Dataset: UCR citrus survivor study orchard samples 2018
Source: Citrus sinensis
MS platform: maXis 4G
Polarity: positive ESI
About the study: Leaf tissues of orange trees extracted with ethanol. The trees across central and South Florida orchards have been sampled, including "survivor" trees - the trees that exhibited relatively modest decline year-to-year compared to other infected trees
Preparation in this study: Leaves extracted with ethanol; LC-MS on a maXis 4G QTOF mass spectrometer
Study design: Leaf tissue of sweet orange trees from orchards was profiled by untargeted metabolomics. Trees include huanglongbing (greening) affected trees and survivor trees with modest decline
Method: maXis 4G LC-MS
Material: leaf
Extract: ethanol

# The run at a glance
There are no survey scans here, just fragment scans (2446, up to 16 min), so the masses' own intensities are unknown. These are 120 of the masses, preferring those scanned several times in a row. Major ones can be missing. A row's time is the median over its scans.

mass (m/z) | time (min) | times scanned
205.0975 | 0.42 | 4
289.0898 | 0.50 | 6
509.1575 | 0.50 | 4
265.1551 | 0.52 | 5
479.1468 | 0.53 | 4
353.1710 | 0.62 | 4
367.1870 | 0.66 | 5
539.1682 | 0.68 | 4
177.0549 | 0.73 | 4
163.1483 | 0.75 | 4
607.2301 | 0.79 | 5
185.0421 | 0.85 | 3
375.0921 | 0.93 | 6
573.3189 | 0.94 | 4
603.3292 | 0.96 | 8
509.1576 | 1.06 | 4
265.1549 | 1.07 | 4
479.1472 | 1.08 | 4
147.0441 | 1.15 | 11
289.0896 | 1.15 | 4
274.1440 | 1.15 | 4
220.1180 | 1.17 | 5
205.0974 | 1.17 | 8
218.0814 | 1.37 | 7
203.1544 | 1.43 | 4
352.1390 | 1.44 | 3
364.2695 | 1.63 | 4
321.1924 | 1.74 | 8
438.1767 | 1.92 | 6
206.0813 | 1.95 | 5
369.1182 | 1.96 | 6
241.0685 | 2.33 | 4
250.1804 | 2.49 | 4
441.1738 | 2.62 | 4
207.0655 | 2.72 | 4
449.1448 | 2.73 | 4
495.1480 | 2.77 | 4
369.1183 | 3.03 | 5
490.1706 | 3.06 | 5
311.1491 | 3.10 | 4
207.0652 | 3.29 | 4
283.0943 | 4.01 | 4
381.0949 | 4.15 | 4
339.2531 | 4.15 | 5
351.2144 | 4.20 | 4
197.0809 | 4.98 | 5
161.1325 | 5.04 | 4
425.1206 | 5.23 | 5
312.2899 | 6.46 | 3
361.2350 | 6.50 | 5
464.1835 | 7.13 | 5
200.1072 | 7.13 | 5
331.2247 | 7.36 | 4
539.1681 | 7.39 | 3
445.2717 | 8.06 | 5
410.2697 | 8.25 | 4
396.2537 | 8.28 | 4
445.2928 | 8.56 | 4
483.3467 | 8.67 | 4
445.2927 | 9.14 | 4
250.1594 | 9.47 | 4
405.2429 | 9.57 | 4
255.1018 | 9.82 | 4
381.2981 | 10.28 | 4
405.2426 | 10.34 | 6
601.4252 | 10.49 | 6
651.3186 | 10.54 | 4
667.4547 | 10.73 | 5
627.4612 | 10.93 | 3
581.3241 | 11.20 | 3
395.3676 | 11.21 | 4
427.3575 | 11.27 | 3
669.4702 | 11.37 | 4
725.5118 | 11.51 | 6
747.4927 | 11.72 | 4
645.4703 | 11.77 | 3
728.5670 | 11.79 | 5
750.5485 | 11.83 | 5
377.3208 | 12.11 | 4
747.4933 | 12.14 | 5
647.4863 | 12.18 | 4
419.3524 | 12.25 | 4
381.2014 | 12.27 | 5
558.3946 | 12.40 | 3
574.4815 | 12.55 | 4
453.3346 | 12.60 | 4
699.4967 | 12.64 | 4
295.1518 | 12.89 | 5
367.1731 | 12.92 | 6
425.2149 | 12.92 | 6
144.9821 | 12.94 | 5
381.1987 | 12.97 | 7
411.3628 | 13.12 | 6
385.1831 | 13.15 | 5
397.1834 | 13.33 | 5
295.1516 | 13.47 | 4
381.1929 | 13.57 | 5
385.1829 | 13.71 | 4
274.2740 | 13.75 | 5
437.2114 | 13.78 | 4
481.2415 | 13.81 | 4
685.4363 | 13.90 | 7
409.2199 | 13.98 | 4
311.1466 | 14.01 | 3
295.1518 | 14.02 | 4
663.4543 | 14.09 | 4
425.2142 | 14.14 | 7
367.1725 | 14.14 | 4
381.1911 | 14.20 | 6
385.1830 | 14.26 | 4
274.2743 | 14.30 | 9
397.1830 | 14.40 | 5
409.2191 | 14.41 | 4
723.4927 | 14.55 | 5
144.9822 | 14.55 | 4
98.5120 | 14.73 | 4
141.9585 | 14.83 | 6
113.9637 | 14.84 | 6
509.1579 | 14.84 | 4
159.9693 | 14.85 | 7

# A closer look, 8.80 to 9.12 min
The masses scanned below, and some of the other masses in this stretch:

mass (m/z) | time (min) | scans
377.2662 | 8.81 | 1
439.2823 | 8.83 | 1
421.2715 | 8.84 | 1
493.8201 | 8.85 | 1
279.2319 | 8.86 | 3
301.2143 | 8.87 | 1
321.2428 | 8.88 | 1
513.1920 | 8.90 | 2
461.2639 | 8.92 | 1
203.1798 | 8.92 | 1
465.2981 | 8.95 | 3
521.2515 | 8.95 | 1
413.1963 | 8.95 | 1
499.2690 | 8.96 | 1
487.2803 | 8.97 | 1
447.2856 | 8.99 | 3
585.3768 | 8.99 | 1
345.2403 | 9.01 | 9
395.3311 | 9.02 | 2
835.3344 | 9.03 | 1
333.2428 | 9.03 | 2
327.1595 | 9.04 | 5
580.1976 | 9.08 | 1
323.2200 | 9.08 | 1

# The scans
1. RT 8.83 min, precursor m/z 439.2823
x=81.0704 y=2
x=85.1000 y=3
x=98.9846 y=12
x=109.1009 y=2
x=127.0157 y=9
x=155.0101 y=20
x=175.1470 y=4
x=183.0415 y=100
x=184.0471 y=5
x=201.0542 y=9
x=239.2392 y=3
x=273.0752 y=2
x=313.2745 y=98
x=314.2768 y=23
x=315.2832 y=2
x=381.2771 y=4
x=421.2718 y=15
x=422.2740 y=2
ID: [M+H]+ of C21H43O7P; a weak lead is CCCCCCCCCCCCCCCC(=O)OCC(O)COP(=O)(O)OCC or something close to it. Likely class: Glycerophospholipids.
Assigned peaks: 421.2718 = C21H42O6P+; 313.2745 = C19H37O3+; 183.0415 = C5H12O5P+; 155.0101 = C3H8O5P+; 127.0157 = C2H8O4P+; 98.9846 = H4O4P+

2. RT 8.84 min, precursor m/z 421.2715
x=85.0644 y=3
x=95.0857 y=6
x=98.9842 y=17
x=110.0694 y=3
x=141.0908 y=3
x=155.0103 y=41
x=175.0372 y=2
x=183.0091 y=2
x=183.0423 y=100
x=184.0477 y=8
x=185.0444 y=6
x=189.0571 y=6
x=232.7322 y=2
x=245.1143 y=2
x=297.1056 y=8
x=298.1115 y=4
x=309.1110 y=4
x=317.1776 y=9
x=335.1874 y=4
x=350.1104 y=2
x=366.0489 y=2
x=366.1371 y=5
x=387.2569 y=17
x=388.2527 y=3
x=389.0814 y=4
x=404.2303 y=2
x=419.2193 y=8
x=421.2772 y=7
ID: Appears at about the same time as scan 1, and together they fit one molecule, C21H43O7P, as [M+H]+ there and [M+H-H2O]+ here. That would make the ion C21H42O6P+.
Ranked candidates for C21H41O6P [M+H]+: CCCCCCCCCCCCCCCC(=O)OC=CCOP(=O)(O)OCC (0.15); CCCCCCCC=CCCCCCCCCC1OCC(COP(=O)(O)O)O1 (0.09); CPA(18:0/0:0), CCCCCCCCCCCCCCCCCC(=O)OCC1COP(=O)(O)O1 (0.08); CCCCCCCCC=CCCCCCCCC1OCC(COP(=O)(O)O)O1 (0.05); not listed (0.63)
Assigned peaks: 183.0423 = C5H12O5P+; 155.0103 = C3H8O5P+; 98.9842 = H4O4P+; 95.0857 = C7H11+

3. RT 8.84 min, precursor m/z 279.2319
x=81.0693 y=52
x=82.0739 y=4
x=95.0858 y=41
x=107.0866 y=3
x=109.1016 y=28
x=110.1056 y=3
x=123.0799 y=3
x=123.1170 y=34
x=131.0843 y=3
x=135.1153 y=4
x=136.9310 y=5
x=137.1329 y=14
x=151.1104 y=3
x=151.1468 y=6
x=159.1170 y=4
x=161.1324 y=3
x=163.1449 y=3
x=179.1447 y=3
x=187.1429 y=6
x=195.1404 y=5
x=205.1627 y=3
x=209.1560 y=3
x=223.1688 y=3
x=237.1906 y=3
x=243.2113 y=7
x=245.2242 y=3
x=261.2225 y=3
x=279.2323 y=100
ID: Probably FA 18:3, C18H30O2, as [M+H]+.
Assigned peaks: 279.2323 = C18H31O2+ (precursor); 261.2225 = C18H29O+; 243.2113 = C18H27+; 223.1688 = C14H23O2+; 161.1324 = C12H17+; 137.1329 = C10H17+; 123.1170 = C9H15+; 123.0799 = C8H11O+; 109.1016 = C8H13+; 107.0866 = C8H11+; 95.0858 = C7H11+; 81.0693 = C6H9+

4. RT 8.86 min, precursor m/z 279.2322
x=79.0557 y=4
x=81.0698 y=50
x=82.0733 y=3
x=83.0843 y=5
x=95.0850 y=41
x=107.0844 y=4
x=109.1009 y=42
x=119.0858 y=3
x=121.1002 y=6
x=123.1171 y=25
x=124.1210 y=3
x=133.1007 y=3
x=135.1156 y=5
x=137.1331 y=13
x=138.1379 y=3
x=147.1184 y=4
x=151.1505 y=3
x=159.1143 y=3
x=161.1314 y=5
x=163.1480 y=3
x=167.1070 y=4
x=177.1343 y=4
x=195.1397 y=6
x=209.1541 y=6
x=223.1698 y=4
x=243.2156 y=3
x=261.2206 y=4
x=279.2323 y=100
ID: Probably FA 18:3, C18H30O2, as [M+H]+.
Assigned peaks: 279.2323 = C18H31O2+ (precursor); 261.2206 = C18H29O+; 223.1698 = C14H23O2+; 209.1541 = C13H21O2+; 167.1070 = C10H15O2+; 163.1480 = C12H19+; 137.1331 = C10H17+; 133.1007 = C10H13+; 123.1171 = C9H15+; 119.0858 = C9H11+; 109.1009 = C8H13+; 95.0850 = C7H11+; 81.0698 = C6H9+

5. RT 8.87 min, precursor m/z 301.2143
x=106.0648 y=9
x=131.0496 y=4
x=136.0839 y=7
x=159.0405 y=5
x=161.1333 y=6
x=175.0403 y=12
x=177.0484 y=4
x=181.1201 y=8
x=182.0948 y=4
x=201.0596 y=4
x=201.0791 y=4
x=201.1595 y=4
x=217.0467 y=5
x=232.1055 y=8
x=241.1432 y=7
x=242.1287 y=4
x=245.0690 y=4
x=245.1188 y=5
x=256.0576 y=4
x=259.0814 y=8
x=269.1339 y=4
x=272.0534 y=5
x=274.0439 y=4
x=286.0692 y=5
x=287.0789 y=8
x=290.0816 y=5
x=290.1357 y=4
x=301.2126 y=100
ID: Comes out with scan 3, and together they fit one molecule, C18H30O2, as [M+H]+ there and [M+Na]+ here. The ion is then C18H30NaO2+.

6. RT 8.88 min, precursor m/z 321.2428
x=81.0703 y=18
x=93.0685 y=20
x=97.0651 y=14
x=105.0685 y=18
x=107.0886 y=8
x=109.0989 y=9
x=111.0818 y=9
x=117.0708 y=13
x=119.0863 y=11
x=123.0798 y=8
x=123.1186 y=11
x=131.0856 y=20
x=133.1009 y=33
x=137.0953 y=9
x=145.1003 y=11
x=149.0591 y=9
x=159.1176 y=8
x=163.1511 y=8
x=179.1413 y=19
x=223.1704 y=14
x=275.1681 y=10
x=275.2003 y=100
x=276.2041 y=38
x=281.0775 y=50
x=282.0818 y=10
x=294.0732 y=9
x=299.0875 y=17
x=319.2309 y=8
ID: Ion formula C20H33O3+; adduct and structure open.
Assigned peaks: 275.2003 = C18H27O2+; 223.1704 = C14H23O2+; 159.1176 = C12H15+; 149.0591 = C9H9O2+; 145.1003 = C11H13+; 137.0953 = C9H13O+; 133.1009 = C10H13+; 131.0856 = C10H11+; 123.0798 = C8H11O+; 119.0863 = C9H11+; 117.0708 = C9H9+; 97.0651 = C6H9O+; 81.0703 = C6H9+

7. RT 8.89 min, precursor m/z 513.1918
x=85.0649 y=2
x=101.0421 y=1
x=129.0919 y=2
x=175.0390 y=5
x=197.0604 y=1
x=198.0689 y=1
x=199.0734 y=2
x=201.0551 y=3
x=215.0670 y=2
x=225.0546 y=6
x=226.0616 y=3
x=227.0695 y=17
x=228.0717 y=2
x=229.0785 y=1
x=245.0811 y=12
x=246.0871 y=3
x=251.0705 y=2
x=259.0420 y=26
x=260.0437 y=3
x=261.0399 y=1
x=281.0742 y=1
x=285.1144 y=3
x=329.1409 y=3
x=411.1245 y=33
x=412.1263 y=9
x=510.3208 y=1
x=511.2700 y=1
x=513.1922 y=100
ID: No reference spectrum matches. No confident formula. Low-mass fragments fit 85.0649 C5H9O+.

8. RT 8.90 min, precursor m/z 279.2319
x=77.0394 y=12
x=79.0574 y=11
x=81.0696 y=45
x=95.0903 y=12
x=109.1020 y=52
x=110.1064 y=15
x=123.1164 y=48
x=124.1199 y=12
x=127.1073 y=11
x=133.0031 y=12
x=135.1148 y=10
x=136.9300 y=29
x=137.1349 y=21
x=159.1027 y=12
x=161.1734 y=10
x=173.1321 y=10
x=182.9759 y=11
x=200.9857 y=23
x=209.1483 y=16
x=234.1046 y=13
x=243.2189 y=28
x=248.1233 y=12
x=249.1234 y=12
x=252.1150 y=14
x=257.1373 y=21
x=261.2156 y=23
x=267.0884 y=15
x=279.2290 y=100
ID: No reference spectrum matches. No confident formula. Low-mass fragments fit 123.1164 C9H15+, 81.0696 C6H9+.

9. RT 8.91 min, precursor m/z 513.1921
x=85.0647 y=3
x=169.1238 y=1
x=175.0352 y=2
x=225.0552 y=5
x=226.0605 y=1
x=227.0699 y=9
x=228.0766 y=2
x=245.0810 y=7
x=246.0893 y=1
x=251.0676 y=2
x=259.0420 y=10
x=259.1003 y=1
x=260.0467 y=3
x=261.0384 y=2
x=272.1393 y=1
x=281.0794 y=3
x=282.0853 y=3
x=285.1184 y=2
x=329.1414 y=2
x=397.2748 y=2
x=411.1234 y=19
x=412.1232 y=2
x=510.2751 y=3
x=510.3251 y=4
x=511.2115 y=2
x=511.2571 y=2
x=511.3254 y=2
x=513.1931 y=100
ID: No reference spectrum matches. No confident formula. Low-mass fragments fit 85.0647 C5H9O+.

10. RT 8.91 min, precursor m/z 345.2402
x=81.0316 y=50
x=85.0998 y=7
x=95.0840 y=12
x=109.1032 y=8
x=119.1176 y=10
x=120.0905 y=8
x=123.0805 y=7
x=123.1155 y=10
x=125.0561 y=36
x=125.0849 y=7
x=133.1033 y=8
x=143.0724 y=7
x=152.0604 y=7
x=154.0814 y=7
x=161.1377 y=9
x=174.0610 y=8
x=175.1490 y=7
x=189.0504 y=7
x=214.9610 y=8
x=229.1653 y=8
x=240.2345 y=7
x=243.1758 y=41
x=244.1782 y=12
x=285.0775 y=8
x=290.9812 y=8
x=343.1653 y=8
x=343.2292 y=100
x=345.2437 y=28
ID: Ion formula probably C20H34NaO3+.

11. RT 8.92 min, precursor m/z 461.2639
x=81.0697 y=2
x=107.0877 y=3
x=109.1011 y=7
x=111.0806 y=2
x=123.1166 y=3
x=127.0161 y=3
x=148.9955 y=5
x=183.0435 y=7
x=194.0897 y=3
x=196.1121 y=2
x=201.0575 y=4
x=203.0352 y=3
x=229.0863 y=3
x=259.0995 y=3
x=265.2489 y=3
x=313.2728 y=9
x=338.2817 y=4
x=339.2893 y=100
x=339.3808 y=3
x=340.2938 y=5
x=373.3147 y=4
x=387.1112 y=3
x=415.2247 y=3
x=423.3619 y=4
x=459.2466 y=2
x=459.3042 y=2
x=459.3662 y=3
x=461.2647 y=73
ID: Ion formula probably C21H43NaO7P+. A better scan would help confirm this.

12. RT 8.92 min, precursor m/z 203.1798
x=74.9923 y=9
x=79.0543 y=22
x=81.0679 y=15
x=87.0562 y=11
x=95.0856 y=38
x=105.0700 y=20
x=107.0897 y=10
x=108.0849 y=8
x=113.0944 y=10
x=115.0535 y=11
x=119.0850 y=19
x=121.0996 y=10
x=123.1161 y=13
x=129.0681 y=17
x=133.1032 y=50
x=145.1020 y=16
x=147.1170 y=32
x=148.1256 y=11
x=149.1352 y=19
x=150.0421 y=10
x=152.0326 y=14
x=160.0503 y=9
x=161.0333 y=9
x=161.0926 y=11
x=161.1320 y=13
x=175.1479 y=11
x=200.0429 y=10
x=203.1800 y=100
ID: Ion formula C15H23+; adduct and structure open.

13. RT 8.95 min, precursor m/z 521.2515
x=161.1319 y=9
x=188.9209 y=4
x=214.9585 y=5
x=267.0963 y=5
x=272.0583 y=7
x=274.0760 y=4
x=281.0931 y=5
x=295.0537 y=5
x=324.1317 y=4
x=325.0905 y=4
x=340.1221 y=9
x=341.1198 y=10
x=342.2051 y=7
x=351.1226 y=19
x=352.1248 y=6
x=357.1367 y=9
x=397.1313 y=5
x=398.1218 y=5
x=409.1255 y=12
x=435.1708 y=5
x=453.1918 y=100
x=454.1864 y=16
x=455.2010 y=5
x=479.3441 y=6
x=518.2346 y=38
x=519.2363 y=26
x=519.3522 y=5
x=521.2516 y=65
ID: Ion formula probably C29H38NaO7+.

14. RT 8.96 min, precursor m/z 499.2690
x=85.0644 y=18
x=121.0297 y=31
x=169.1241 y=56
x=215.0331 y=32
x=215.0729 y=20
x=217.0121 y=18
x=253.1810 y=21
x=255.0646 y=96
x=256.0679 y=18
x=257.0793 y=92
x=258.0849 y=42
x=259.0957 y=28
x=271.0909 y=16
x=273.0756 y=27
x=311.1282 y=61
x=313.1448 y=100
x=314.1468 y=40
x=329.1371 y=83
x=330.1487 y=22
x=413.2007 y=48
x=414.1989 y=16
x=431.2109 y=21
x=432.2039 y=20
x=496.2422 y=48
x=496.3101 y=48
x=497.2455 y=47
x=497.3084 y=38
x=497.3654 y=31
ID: Ion formula probably C29H39O7+.

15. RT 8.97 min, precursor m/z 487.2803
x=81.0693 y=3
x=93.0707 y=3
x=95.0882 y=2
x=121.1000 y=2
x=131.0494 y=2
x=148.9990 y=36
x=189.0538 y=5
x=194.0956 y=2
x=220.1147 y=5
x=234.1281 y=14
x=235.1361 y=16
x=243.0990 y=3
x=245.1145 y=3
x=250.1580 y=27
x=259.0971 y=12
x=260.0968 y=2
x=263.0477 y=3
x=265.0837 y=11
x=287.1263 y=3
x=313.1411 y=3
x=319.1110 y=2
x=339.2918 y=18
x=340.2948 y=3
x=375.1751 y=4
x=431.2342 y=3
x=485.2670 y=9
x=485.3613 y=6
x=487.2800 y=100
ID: Ion formula probably C23H45NaO7P+.

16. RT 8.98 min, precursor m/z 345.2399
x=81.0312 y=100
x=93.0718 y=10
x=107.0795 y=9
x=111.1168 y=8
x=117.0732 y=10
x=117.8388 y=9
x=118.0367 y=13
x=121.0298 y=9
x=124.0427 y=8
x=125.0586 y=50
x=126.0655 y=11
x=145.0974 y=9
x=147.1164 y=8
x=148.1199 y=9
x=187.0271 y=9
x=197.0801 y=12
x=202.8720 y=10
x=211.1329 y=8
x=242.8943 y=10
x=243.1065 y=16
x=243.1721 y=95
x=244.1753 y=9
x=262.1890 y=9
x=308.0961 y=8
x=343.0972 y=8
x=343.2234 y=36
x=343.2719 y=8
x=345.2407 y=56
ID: Ion formula probably C20H34NaO3+.
Assigned peaks: 345.2407 = C20H34NaO3+ (precursor); 243.1721 = C15H24NaO+; 211.1329 = C12H19O3+; 147.1164 = C11H15+; 111.1168 = C8H15+; 81.0312 = C3H6NaO+

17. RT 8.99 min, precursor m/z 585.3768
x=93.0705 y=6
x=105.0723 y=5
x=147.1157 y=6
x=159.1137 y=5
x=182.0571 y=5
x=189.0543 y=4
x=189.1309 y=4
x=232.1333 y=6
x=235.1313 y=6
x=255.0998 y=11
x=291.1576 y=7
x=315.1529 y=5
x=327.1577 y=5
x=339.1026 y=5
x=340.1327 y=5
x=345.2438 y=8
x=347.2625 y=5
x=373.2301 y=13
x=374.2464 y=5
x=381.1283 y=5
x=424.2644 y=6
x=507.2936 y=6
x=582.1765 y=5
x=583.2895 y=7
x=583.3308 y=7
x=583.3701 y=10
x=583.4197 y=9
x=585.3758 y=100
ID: Ion formula probably C33H54NaO7+.

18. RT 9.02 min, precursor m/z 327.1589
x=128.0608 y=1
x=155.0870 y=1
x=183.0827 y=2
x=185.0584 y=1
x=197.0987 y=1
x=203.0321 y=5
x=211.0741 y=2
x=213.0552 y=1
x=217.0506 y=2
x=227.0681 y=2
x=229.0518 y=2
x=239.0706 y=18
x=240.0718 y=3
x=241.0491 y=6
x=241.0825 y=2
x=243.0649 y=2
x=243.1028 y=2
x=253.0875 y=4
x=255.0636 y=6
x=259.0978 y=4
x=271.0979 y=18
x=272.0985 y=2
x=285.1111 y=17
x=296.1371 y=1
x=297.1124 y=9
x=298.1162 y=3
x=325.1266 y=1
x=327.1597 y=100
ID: Likely formula C20H22O4 ([M+H]+, ion C20H23O4+).

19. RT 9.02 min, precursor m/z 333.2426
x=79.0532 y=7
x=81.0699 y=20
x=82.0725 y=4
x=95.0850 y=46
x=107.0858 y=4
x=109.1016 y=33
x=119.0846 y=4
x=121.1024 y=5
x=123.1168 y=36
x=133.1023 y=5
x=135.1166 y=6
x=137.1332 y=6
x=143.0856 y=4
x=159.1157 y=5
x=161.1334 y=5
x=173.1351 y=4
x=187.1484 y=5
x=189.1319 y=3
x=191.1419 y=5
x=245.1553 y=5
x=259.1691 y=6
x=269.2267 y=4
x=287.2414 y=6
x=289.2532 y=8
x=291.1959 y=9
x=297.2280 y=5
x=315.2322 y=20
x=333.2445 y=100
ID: Likely formula C21H32O3 ([M+H]+, ion C21H33O3+).
Assigned peaks: 333.2445 = C21H33O3+ (precursor); 315.2322 = C21H31O2+; 291.1959 = C18H27O3+; 289.2532 = C20H33O+; 269.2267 = C20H29+; 259.1691 = C17H23O2+; 187.1484 = C14H19+; 161.1334 = C12H17+; 143.0856 = C11H11+; 137.1332 = C10H17+; 135.1166 = C10H15+; 133.1023 = C10H13+; 123.1168 = C9H15+; 109.1016 = C8H13+; 107.0858 = C8H11+; 95.0850 = C7H11+; 81.0699 = C6H9+

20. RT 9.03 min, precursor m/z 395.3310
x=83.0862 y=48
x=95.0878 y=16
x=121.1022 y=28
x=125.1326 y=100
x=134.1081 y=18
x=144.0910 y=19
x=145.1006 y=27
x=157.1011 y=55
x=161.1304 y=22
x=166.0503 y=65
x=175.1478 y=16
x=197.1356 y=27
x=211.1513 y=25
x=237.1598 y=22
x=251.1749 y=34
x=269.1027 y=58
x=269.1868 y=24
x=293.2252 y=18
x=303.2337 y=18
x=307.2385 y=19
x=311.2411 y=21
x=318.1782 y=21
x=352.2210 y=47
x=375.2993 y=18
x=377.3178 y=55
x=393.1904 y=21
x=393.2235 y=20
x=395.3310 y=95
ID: Ion formula probably C28H43O+. Some main peaks are unassigned, so the spectrum may be mixed.

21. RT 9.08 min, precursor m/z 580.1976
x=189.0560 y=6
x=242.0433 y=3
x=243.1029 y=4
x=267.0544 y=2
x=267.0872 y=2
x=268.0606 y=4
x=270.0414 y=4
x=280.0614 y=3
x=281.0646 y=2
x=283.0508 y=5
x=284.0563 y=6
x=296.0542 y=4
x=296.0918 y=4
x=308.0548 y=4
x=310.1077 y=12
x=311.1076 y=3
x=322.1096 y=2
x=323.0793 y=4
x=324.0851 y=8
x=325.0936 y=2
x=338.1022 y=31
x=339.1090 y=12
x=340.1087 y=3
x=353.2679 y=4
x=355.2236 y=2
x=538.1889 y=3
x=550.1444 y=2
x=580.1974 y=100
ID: Likely formula C34H29NO8 ([M+H]+, ion C34H30NO8+).
Assigned peaks: 580.1974 = C34H30NO8+ (precursor); 338.1022 = C19H16NO5+; 324.0851 = C15H16O8+•; 323.0793 = C18H13NO5+•; 311.1076 = C22H15O2+; 310.1077 = C18H16NO4+; 308.0548 = C17H10NO5+; 296.0918 = C17H14NO4+; 284.0563 = C15H10NO5+; 280.0614 = C16H10NO4+; 268.0606 = C15H10NO4+; 267.0872 = C13H15O6+

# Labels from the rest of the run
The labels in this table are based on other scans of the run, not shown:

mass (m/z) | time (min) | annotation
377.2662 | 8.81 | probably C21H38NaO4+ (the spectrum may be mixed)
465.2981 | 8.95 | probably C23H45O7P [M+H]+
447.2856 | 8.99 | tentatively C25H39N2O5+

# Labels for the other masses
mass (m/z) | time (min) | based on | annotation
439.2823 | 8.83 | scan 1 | tentatively CCCCCCCCCCCCCCCC(=O)OCC(O)COP(=O)(O)OCC or an isomer, C21H43O7P [M+H]+
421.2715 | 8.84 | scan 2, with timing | probably [M+H-H2O]+ of the molecule that gives 439.2823 (tentatively CCCCCCCCCCCCCCCC(=O)OCC(O)COP(=O)(O)OCC or an isomer)
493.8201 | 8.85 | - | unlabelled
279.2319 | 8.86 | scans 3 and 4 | likely FA 18:3, C18H30O2 [M+H]+
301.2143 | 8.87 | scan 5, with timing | probably [M+Na]+ of the molecule that gives 279.2319 (likely FA 18:3)
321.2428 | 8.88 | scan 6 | C20H33O3+
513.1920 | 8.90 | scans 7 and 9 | unlabelled
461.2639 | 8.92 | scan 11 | tentatively C21H43NaO7P+
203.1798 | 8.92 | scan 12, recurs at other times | probably C15H23+ (perhaps background, or a peak's tail)
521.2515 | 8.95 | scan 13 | tentatively C29H38NaO7+
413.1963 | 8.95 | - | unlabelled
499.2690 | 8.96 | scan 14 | tentatively C29H39O7+
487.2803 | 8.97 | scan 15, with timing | probably [M+Na]+ of the molecule that gives 465.2981 (C23H45O7P)
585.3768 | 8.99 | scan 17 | tentatively C33H54NaO7+
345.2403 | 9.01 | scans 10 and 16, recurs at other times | tentatively C20H34NaO3+ (perhaps background, or a peak's tail)
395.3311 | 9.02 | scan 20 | tentatively C28H43O+ (the spectrum may be mixed)
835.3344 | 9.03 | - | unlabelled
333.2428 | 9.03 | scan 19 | probably C21H32O3 [M+H]+
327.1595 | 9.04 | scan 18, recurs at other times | probably C20H22O4 [M+H]+ (perhaps background, or a peak's tail)
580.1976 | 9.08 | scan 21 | probably C34H29NO8 [M+H]+
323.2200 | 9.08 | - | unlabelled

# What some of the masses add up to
- At 8.83 min, 2 masses probably come from one molecule, tentatively CCCCCCCCCCCCCCCC(=O)OCC(O)COP(=O)(O)OCC or an isomer (C21H43O7P): 439.2823 [M+H]+ and 421.2715 [M+H-H2O]+.
- At 8.86 min, 2 masses probably come from one molecule, likely FA 18:3 (C18H30O2): 279.2319 [M+H]+ and 301.2143 [M+Na]+.
- At 8.95 min, 2 masses probably come from one molecule, C23H45O7P: 465.2981 [M+H]+ and 487.2803 [M+Na]+.